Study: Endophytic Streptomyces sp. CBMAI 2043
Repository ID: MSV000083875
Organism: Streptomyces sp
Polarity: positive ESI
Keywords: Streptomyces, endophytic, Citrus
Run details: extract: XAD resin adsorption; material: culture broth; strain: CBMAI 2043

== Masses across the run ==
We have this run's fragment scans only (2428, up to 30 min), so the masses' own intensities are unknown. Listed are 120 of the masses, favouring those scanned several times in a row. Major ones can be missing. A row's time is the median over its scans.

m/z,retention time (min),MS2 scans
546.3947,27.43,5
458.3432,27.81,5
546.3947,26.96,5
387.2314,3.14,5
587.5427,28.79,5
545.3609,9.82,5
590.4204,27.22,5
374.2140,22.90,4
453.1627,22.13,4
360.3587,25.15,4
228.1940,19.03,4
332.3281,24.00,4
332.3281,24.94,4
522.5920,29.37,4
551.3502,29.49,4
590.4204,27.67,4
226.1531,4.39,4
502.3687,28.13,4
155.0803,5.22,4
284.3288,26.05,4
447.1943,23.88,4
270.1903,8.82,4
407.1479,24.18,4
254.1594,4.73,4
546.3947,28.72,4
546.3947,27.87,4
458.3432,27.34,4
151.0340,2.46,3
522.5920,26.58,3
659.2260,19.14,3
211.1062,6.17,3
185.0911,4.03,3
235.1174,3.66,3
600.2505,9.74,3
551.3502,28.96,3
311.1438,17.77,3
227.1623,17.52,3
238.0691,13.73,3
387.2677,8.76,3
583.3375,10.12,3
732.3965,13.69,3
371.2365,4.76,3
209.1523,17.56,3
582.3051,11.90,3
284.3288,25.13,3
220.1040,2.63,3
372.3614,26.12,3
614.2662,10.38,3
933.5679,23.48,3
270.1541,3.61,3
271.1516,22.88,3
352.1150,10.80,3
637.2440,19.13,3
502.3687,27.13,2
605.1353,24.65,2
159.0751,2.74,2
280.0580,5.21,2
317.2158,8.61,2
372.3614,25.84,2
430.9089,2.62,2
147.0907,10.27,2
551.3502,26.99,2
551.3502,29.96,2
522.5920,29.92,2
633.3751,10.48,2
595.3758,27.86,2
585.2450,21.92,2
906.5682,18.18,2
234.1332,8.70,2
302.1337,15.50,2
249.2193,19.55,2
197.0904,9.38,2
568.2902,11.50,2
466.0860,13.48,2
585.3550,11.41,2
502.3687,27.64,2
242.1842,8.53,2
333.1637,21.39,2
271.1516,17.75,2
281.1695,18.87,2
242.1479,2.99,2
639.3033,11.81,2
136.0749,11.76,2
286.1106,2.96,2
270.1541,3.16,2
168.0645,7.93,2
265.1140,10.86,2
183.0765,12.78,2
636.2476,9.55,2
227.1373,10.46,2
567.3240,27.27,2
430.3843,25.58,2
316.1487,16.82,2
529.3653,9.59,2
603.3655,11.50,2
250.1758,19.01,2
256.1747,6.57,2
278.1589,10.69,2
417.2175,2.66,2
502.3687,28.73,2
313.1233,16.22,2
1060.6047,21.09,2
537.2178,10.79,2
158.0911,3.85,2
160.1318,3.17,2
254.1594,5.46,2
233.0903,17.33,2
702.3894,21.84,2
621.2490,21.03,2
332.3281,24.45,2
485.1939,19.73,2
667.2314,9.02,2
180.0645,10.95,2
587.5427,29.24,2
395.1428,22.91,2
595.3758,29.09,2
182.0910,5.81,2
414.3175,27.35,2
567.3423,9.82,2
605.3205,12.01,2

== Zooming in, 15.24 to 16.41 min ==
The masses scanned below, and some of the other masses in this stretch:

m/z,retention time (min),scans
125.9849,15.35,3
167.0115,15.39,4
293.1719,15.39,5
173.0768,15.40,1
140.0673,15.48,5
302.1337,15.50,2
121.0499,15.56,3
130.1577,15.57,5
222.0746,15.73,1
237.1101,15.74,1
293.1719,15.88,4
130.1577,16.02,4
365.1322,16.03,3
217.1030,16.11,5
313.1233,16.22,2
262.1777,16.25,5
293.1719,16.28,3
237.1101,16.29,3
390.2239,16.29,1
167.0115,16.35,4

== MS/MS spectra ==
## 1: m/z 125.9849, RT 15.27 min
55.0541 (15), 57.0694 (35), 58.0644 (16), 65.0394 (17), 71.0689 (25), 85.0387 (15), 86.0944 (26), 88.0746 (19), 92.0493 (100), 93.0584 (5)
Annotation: No annotation.

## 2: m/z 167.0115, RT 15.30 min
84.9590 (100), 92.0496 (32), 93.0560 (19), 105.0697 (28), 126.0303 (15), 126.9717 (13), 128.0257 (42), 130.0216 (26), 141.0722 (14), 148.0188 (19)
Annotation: By mass alone: 92.0496 C6H6N+.

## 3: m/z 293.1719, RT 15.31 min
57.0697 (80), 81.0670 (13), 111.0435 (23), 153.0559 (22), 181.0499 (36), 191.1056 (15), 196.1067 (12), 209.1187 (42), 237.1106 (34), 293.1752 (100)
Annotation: Tentative composition C17H25O4+. This scan alone may not settle the call.

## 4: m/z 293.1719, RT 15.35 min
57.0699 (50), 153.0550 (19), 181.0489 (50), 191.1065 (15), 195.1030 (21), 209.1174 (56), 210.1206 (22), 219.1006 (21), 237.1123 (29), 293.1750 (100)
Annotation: Tentative composition C17H25O4+. This scan alone may not settle the call.
Peak assignments:
m/z 293.1750 precursor
m/z 237.1123 C13H17O4+ (loss of C4H8)
m/z 219.1006 C13H15O3+ (loss of C4H10O)
m/z 209.1174 C12H17O3+ (loss of C5H8O)
m/z 191.1065 C12H15O2+
m/z 181.0489 C9H9O4+
m/z 153.0550 C8H9O3+
m/z 57.0699 C4H9+

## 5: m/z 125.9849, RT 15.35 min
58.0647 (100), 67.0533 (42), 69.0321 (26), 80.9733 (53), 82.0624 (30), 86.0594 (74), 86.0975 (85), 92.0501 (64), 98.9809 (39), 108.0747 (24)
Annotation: No confident match or formula.

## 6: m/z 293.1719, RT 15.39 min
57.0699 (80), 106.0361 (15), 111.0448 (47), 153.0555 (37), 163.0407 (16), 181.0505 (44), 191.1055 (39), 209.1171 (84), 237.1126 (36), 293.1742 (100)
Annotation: Tentative composition C17H25O4+. This scan alone may not settle the call.
Peak assignments:
m/z 293.1742 precursor
m/z 237.1126 C13H17O4+ (loss of C4H8)
m/z 209.1171 C12H17O3+ (loss of C5H8O)
m/z 181.0505 C9H9O4+
m/z 153.0555 C8H9O3+
m/z 111.0448 C6H7O2+
m/z 57.0699 C4H9+

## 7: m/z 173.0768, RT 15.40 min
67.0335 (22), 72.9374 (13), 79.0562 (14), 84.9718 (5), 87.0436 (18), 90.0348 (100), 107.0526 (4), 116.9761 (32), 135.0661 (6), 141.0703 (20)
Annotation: Unknown.

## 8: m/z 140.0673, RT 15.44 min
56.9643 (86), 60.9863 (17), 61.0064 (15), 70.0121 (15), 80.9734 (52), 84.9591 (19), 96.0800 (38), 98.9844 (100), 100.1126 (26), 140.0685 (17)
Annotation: Unassigned.

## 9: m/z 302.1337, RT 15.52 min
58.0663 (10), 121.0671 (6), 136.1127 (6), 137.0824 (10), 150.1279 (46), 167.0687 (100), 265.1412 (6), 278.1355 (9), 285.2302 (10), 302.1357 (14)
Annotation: Tentative composition C15H21NNaO4+.
Peak assignments:
m/z 302.1357 precursor
m/z 167.0687 C7H12NaO3+
m/z 150.1279 C10H16N+
m/z 136.1127 C9H14N+

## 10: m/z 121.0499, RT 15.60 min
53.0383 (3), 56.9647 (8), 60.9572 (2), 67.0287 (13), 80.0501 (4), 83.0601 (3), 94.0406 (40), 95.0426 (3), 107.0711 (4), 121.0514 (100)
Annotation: Tentatively Purine, c1ncc2nc[nH]c2n1 (C5H4N4, [M+H]+).
Possible structures for C5H4N4 [M+H]+ (probability):
Purine, c1ncc2nc[nH]c2n1: 0.68
2,4,7,8-tetrazabicyclo[4.2.1]nona-1(8),2,4,6(9)-tetraene, C1=NC=Nc2cc1[nH]n2: 0.03
none of these: 0.29
Peak assignments:
m/z 121.0514 precursor
m/z 94.0406 C4H4N3+ (loss of HCN)
m/z 67.0287 C3H3N2+ (loss of C2H2N2)

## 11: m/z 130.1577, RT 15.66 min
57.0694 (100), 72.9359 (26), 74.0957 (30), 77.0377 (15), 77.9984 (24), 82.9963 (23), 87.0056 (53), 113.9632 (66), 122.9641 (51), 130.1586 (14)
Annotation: Tentative composition C8H20N+. Much of the strong signal is not assigned to this ion.

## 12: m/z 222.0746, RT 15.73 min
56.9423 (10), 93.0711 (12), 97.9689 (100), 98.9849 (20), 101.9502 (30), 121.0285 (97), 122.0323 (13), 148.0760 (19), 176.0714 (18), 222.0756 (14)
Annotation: Tentative composition C11H12NO4+. Much of the strong signal is not assigned to this ion.

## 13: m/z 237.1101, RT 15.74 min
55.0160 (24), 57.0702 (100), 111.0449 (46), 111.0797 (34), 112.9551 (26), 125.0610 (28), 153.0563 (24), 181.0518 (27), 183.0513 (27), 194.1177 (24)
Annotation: Composition C13H17O4+; not identified further. Much of the strong signal is not assigned to this ion.

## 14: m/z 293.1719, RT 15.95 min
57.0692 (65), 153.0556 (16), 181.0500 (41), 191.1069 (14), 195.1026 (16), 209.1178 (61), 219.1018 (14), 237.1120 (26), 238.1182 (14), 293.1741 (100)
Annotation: Tentative composition C17H25O4+. This scan alone may not settle the call.
Peak assignments:
m/z 293.1741 precursor
m/z 237.1120 C13H17O4+ (loss of C4H8)
m/z 219.1018 C13H15O3+ (loss of C4H10O)
m/z 209.1178 C12H17O3+ (loss of C5H8O)
m/z 195.1026 C11H15O3+ (loss of C6H10O)
m/z 191.1069 C12H15O2+
m/z 181.0500 C9H9O4+
m/z 153.0556 C8H9O3+
m/z 57.0692 C4H9+

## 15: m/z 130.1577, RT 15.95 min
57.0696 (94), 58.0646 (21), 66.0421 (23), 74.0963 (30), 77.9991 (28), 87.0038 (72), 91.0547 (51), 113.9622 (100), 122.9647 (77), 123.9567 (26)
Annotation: Tentative composition C8H20N+. Much of the strong signal is not assigned to this ion.

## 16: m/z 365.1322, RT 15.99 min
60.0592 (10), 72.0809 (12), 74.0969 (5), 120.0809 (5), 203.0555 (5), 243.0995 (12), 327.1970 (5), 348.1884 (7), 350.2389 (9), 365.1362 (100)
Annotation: By mass alone: 120.0809 C8H10N+, 74.0969 C4H12N+, 72.0809 C4H10N+. Possible markers: 120.0809 (phenylalanine immonium).

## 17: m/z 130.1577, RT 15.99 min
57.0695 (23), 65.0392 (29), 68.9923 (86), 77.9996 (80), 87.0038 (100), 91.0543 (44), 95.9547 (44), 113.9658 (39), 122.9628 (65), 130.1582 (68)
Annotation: Tentative composition C8H20N+. This scan alone may not settle the call. Much of the strong signal is not assigned to this ion.

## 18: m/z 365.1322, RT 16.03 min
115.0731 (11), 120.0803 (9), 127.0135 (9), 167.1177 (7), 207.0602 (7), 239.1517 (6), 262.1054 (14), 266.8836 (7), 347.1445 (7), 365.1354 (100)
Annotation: By mass alone: 120.0803 C8H10N+. Possible markers: 120.0803 (phenylalanine immonium).

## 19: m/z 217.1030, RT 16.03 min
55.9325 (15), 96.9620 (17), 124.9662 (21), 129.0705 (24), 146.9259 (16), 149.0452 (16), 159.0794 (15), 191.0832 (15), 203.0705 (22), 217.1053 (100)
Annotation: No confident match or formula.

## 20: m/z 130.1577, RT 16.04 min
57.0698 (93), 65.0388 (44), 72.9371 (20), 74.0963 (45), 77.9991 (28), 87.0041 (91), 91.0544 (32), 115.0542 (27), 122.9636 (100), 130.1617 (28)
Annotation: Tentative composition C8H20N+. Much of the strong signal is not assigned to this ion.

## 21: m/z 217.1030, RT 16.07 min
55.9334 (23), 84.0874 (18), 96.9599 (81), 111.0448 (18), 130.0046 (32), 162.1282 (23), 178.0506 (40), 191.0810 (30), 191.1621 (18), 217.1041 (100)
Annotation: By mass alone: 111.0448 C6H7O2+.

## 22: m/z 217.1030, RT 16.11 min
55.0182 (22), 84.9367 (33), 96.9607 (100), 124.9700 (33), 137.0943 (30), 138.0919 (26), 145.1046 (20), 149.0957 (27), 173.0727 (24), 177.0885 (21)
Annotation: By mass alone: 138.0919 C8H12NO+.

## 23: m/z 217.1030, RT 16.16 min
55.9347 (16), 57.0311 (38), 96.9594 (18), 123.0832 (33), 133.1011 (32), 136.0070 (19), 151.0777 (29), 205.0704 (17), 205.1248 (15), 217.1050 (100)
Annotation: By mass alone: 133.1011 C10H13+.

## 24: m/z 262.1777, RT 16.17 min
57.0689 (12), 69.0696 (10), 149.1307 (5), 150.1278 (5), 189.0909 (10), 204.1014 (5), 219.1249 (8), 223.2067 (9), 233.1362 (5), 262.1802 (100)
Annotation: Composition C16H24NO2+; not identified further.

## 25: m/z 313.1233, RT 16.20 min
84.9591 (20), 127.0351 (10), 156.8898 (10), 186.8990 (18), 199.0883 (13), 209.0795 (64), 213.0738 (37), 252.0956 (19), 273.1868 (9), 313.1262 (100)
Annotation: Tentative composition C13H22NaO7+.

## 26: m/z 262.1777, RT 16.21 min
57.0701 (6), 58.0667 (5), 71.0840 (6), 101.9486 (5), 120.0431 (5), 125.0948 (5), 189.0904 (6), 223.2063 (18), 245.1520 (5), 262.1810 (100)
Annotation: Tentative composition C16H24NO2+.

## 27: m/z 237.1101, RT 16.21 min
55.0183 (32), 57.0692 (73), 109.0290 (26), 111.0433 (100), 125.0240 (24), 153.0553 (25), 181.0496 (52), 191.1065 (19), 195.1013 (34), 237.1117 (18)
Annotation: Composition C13H17O4+; not identified further.
Peak assignments:
m/z 237.1117 precursor
m/z 195.1013 C11H15O3+ (loss of C2H2O)
m/z 191.1065 C12H15O2+ (loss of CH2O2)
m/z 181.0496 C9H9O4+ (loss of C4H8)
m/z 153.0553 C8H9O3+ (loss of C5H8O)
m/z 125.0240 C6H5O3+
m/z 111.0433 C6H7O2+
m/z 109.0290 C6H5O2+
m/z 57.0692 C4H9+
m/z 55.0183 C3H3O+

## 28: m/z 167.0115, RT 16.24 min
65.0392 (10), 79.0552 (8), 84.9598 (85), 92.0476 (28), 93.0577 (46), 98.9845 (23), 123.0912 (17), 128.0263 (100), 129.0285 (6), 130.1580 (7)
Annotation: Not annotated.

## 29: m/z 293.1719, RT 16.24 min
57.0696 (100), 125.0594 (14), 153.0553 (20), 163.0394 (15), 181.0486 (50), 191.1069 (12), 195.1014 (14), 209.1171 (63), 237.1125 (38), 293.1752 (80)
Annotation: Tentative composition C17H25O4+. This scan alone may not settle the call.
Peak assignments:
m/z 293.1752 precursor
m/z 237.1125 C13H17O4+ (loss of C4H8)
m/z 209.1171 C12H17O3+ (loss of C5H8O)
m/z 195.1014 C11H15O3+ (loss of C6H10O)
m/z 191.1069 C12H15O2+
m/z 163.0394 C9H7O3+
m/z 153.0553 C8H9O3+
m/z 125.0594 C7H9O2+
m/z 57.0696 C4H9+

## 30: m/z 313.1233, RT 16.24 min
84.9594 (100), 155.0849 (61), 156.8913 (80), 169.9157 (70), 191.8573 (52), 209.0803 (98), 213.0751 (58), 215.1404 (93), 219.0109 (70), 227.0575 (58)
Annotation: By mass alone: 155.0849 C12H11+.

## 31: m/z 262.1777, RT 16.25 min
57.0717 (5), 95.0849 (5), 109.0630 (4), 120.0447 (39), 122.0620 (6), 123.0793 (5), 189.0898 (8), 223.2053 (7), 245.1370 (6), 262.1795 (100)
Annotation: C16H24NO2+; most likely C16H23NO2 as [M+H]+. No structure assigned.
Possible structures for C16H23NO2 [M+H]+ (probability):
4-(9-hydroxynonoxy)benzonitrile, N#Cc1ccc(OCCCCCCCCCO)cc1: 0.14
none of these: 0.86
Peak assignments:
m/z 262.1795 precursor
m/z 120.0447 C7H6NO+
m/z 95.0849 C7H11+

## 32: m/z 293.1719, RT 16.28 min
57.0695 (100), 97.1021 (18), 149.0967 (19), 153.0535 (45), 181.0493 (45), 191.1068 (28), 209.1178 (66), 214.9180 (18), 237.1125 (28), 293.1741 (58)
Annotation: Tentative composition C17H25O4+. This scan alone may not settle the call.
Peak assignments:
m/z 293.1741 precursor
m/z 237.1125 C13H17O4+ (loss of C4H8)
m/z 209.1178 C12H17O3+ (loss of C5H8O)
m/z 191.1068 C12H15O2+
m/z 181.0493 C9H9O4+
m/z 149.0967 C10H13O+
m/z 97.1021 C7H13+
m/z 57.0695 C4H9+

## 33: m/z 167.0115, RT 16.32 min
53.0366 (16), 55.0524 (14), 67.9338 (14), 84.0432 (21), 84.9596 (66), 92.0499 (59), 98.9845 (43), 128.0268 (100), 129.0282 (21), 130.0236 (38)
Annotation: Not annotated.

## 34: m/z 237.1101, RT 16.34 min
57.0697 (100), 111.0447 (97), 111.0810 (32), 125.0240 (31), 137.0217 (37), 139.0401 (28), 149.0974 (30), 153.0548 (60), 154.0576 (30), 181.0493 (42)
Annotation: Composition C13H17O4+; not identified further.
Peak assignments:
m/z 181.0493 C9H9O4+ (loss of C4H8)
m/z 153.0548 C8H9O3+ (loss of C5H8O)
m/z 125.0240 C6H5O3+
m/z 111.0810 C7H11O+
m/z 111.0447 C6H7O2+
m/z 57.0697 C4H9+

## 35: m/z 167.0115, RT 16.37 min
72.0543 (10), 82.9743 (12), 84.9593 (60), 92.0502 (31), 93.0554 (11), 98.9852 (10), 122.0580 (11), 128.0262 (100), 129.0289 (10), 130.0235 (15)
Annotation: No annotation.

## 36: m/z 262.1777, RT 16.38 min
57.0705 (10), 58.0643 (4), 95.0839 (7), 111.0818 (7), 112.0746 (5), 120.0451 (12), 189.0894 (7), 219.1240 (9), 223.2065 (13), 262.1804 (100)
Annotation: Tentative composition C16H24NO2+.

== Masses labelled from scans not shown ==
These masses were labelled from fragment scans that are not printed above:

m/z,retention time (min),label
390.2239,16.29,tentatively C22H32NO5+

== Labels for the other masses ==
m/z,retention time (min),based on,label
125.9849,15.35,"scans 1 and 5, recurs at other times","unknown (perhaps background, or a peak's tail)"
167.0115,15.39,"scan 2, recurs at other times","unknown (perhaps background, or a peak's tail)"
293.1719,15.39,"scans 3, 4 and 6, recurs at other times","tentatively C17H25O4+ (perhaps background, or a peak's tail)"
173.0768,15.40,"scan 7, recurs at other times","unknown (perhaps background, or a peak's tail)"
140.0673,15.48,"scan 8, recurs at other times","unknown (perhaps background, or a peak's tail)"
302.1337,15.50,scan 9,tentatively C15H21NNaO4+
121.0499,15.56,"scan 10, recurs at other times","tentatively Purine, C5H4N4 [M+H]+ (perhaps background, or a peak's tail)"
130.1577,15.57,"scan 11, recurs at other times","tentatively C8H20N+ (the spectrum may be mixed) (perhaps background, or a peak's tail)"
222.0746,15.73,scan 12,tentatively C11H12NO4+ (the spectrum may be mixed)
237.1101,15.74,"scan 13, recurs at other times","probably C13H17O4+ (the spectrum may be mixed) (perhaps background, or a peak's tail)"
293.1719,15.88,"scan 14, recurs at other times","tentatively C17H25O4+ (perhaps background, or a peak's tail)"
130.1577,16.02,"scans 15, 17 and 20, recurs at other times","tentatively C8H20N+ (the spectrum may be mixed) (perhaps background, or a peak's tail)"
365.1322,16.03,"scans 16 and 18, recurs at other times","unknown (perhaps background, or a peak's tail)"
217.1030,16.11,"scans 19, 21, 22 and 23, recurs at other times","unknown (perhaps background, or a peak's tail)"
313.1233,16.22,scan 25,tentatively C13H22NaO7+
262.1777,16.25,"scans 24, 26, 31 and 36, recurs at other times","probably C16H23NO2 [M+H]+ (perhaps background, or a peak's tail)"
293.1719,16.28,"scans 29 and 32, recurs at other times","tentatively C17H25O4+ (perhaps background, or a peak's tail)"
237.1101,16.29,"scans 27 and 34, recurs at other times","C13H17O4+ (perhaps background, or a peak's tail)"
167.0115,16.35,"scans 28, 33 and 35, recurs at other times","unknown (perhaps background, or a peak's tail)"